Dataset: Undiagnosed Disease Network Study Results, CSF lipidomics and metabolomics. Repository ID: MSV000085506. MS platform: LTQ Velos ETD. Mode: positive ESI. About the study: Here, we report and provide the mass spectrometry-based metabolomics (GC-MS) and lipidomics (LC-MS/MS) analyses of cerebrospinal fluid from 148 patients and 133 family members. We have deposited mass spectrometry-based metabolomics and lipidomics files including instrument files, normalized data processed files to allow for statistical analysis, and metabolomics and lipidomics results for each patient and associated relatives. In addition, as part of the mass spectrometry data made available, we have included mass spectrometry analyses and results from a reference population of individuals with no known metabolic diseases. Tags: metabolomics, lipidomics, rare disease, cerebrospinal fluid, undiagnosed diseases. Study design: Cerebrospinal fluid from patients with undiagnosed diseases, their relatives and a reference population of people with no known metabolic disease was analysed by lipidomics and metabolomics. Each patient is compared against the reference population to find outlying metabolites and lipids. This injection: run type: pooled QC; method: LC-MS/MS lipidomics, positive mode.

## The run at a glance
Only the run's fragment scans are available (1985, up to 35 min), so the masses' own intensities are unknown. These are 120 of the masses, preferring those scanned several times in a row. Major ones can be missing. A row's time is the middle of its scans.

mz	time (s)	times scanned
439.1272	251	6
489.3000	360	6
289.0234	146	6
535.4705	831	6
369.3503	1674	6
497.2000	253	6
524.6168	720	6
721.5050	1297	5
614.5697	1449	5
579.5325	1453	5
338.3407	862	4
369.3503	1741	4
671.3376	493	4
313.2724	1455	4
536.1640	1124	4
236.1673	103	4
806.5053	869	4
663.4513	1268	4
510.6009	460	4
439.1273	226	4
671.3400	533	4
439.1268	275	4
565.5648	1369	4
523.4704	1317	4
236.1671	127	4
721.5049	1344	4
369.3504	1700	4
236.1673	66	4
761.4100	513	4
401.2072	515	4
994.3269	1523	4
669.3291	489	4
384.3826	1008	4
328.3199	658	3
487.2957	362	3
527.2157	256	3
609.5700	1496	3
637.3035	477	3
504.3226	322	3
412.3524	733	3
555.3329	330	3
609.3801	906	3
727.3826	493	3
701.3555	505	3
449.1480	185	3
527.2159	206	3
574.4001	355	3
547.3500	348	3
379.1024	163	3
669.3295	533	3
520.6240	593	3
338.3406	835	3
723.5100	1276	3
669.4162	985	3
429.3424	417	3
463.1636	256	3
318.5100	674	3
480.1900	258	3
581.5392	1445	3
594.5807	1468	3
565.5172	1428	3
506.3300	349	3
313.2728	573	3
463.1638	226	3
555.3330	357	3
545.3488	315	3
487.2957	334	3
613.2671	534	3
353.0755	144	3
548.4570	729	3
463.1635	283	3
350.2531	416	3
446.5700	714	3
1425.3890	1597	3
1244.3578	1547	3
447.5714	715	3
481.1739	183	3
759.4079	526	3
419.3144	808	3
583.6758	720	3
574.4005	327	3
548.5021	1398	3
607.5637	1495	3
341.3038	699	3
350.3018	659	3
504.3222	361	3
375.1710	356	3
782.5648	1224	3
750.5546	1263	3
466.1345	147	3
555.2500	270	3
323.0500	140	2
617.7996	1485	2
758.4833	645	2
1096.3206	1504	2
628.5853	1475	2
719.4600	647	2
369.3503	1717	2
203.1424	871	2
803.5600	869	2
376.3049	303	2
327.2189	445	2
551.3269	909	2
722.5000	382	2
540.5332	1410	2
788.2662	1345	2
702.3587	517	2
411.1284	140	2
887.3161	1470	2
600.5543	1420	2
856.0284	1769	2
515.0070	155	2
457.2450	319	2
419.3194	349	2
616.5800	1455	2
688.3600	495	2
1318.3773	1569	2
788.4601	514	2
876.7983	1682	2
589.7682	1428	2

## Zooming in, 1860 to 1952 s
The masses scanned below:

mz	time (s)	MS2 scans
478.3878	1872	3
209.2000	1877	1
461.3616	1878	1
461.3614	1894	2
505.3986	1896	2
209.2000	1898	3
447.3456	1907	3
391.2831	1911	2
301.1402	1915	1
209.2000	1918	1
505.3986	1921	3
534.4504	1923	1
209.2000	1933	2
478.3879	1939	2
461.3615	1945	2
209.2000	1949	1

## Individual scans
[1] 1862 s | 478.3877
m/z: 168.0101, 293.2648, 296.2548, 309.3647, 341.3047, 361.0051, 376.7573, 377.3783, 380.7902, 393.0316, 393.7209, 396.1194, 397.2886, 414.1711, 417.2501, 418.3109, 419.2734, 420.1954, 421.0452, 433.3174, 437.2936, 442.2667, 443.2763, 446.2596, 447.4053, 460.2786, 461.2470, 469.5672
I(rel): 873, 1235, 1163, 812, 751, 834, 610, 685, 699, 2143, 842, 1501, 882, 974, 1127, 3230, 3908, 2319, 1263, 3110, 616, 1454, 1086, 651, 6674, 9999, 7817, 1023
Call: Tentative composition C29H52NO4+. A better scan would help confirm this. Some main peaks are unassigned, so the spectrum may be mixed.

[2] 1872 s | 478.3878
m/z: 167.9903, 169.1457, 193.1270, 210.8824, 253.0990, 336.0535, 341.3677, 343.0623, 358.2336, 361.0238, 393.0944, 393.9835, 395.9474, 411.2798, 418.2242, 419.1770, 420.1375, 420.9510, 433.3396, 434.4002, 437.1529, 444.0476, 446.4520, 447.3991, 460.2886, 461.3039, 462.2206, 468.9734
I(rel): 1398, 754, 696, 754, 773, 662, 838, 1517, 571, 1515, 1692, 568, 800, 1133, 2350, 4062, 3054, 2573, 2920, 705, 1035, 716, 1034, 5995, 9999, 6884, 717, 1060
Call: Tentative composition C29H52NO4+. A better scan would help confirm this. Some main peaks are unassigned, so the spectrum may be mixed.

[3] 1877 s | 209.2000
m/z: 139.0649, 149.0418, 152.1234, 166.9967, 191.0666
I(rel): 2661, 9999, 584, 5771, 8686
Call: Reads as siloxane background ion. A better scan would help confirm this.

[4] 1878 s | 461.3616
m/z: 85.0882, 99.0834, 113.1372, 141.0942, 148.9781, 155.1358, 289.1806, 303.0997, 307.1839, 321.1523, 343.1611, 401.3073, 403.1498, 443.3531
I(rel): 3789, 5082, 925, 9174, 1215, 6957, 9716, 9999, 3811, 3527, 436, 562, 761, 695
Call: Tentative composition C29H49O4+. Another ion of the same compound would help confirm this. Some main peaks are unassigned, so the spectrum may be mixed.

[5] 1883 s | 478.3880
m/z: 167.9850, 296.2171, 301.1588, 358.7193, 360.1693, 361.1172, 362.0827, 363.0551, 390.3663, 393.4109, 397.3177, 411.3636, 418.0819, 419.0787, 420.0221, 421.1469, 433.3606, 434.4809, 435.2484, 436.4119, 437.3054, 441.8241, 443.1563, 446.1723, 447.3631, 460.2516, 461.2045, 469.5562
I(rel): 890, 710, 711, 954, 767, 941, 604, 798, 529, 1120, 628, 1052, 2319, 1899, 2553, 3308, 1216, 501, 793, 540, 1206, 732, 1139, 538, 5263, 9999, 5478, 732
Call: Tentative composition C29H52NO4+. A better scan would help confirm this. Some main peaks are unassigned, so the spectrum may be mixed.

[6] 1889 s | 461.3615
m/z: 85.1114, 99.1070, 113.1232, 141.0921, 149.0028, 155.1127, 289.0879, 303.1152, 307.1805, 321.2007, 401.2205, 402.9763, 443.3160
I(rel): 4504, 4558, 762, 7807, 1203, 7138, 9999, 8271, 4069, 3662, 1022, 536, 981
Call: Tentative composition C29H49O4+. Another ion of the same compound would help confirm this. Some main peaks are unassigned, so the spectrum may be mixed.

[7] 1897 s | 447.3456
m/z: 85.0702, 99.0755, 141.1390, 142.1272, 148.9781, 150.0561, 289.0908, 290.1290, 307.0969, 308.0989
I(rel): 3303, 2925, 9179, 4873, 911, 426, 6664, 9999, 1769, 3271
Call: Tentative composition C28H47O4+. A better scan would help confirm this. Some main peaks are unassigned, so the spectrum may be mixed.

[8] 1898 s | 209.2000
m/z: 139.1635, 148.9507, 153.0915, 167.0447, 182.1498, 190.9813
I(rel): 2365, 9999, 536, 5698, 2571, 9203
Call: Tentative composition C13H25N2+. A better scan would help confirm this. Some main peaks are unassigned, so the spectrum may be mixed.

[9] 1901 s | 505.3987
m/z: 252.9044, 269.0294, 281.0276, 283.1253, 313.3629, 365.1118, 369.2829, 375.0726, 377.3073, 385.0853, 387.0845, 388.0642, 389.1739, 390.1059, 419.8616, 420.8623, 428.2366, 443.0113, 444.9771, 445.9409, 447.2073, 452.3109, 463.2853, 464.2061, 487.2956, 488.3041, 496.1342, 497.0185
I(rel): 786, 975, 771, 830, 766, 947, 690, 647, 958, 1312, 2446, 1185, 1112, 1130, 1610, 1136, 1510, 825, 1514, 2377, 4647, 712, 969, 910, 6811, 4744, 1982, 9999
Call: Tentative composition C30H53N2O4+. A better scan would help confirm this. Some main peaks are unassigned, so the spectrum may be mixed.

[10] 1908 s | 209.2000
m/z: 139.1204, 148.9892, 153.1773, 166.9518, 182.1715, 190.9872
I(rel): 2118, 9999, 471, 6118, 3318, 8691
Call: Tentative composition C13H25N2+. A better scan would help confirm this. Some main peaks are unassigned, so the spectrum may be mixed.

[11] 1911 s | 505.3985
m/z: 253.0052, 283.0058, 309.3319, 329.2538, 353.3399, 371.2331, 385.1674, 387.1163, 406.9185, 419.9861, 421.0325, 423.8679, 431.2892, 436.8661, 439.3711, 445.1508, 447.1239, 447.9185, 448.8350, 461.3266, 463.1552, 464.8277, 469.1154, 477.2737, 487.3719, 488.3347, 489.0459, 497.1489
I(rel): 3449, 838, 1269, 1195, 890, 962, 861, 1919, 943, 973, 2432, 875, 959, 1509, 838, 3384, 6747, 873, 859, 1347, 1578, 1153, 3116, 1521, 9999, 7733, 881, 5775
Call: Tentative composition C30H53N2O4+. A better scan would help confirm this. Some main peaks are unassigned, so the spectrum may be mixed.

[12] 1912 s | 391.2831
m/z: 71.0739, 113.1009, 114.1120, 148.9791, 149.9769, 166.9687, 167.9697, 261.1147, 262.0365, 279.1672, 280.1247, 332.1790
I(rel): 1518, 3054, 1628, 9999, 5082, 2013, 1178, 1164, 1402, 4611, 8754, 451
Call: Tentative composition C24H39O4+. A better scan would help confirm this. Some main peaks are unassigned, so the spectrum may be mixed.

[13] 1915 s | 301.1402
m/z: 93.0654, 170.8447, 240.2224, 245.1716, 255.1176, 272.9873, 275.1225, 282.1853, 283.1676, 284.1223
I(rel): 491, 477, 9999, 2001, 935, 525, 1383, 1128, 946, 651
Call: Tentative composition C16H22NaO4+. Another ion of the same compound would help confirm this.

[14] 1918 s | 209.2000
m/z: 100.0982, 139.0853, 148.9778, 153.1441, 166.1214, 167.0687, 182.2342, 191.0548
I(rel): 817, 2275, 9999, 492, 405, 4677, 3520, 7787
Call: Tentative composition C13H25N2+. A better scan would help confirm this. Some main peaks are unassigned, so the spectrum may be mixed.

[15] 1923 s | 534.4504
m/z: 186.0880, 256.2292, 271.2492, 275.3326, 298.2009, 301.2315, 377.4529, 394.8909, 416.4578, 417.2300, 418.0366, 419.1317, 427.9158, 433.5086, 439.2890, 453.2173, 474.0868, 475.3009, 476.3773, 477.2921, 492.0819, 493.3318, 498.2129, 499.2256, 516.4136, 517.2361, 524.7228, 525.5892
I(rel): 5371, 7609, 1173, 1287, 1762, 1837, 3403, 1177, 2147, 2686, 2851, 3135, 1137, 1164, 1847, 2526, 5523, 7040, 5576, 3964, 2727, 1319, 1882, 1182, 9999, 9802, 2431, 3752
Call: Tentative composition C33H60NO4+. A better scan would help confirm this.

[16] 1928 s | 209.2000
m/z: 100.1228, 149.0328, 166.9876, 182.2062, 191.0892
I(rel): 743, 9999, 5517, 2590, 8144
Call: Tentative composition C13H25N2+. A better scan would help confirm this. Some main peaks are unassigned, so the spectrum may be mixed.

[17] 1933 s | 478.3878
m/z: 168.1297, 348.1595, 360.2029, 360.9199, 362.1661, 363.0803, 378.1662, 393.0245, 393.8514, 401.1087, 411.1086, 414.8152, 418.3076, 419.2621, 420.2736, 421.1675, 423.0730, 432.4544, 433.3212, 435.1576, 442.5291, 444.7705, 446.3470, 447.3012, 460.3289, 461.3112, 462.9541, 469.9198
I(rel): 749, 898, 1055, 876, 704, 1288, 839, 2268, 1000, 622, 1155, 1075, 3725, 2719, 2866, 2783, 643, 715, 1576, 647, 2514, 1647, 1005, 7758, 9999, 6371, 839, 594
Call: Tentative composition C29H52NO4+. A better scan would help confirm this. Some main peaks are unassigned, so the spectrum may be mixed.

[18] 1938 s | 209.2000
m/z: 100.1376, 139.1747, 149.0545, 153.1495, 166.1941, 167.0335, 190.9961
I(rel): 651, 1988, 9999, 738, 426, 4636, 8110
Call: Tentative composition C13H25N2+. A better scan would help confirm this. Some main peaks are unassigned, so the spectrum may be mixed.

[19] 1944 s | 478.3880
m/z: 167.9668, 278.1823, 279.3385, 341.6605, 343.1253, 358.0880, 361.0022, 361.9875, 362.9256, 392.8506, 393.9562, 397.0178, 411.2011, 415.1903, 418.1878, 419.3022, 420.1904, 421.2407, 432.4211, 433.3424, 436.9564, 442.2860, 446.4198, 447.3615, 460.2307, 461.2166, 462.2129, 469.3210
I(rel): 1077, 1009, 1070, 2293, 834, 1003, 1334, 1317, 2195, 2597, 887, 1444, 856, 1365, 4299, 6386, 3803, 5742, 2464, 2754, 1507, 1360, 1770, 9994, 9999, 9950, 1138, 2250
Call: Tentative composition C29H52NO4+. A better scan would help confirm this. Some main peaks are unassigned, so the spectrum may be mixed.

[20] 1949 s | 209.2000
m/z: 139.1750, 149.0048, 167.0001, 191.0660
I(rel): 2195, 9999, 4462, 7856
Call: Tentative composition C13H25N2+. A better scan would help confirm this. Some main peaks are unassigned, so the spectrum may be mixed.

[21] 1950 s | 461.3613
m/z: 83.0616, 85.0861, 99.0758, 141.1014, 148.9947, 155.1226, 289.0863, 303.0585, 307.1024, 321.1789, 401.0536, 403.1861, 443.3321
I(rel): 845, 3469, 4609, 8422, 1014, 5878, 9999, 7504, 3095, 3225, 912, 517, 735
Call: Tentative composition C29H49O4+. A better scan would help confirm this. Some main peaks are unassigned, so the spectrum may be mixed.

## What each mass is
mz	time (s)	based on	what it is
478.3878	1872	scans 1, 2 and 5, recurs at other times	tentatively C29H52NO4+ (the spectrum may be mixed) (perhaps background, or a peak's tail)
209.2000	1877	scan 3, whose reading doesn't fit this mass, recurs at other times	unknown (perhaps background, or a peak's tail)
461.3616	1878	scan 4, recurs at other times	tentatively C29H49O4+ (the spectrum may be mixed) (perhaps background, or a peak's tail)
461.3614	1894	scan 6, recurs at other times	tentatively C29H49O4+ (the spectrum may be mixed) (perhaps background, or a peak's tail)
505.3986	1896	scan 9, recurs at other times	tentatively C30H53N2O4+ (the spectrum may be mixed) (perhaps background, or a peak's tail)
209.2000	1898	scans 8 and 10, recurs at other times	tentatively C13H25N2+ (the spectrum may be mixed) (perhaps background, or a peak's tail)
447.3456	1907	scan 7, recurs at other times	tentatively C28H47O4+ (the spectrum may be mixed) (perhaps background, or a peak's tail)
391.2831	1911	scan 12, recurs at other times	tentatively C24H39O4+ (the spectrum may be mixed) (perhaps background, or a peak's tail)
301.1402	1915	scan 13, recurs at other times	tentatively C16H22NaO4+ (perhaps background, or a peak's tail)
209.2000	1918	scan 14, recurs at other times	tentatively C13H25N2+ (the spectrum may be mixed) (perhaps background, or a peak's tail)
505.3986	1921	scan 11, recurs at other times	tentatively C30H53N2O4+ (the spectrum may be mixed) (perhaps background, or a peak's tail)
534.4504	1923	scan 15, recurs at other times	tentatively C33H60NO4+ (perhaps background, or a peak's tail)
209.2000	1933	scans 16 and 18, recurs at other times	tentatively C13H25N2+ (the spectrum may be mixed) (perhaps background, or a peak's tail)
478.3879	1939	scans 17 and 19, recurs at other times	tentatively C29H52NO4+ (the spectrum may be mixed) (perhaps background, or a peak's tail)
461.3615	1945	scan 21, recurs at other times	tentatively C29H49O4+ (the spectrum may be mixed) (perhaps background, or a peak's tail)
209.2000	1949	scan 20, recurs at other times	tentatively C13H25N2+ (the spectrum may be mixed) (perhaps background, or a peak's tail)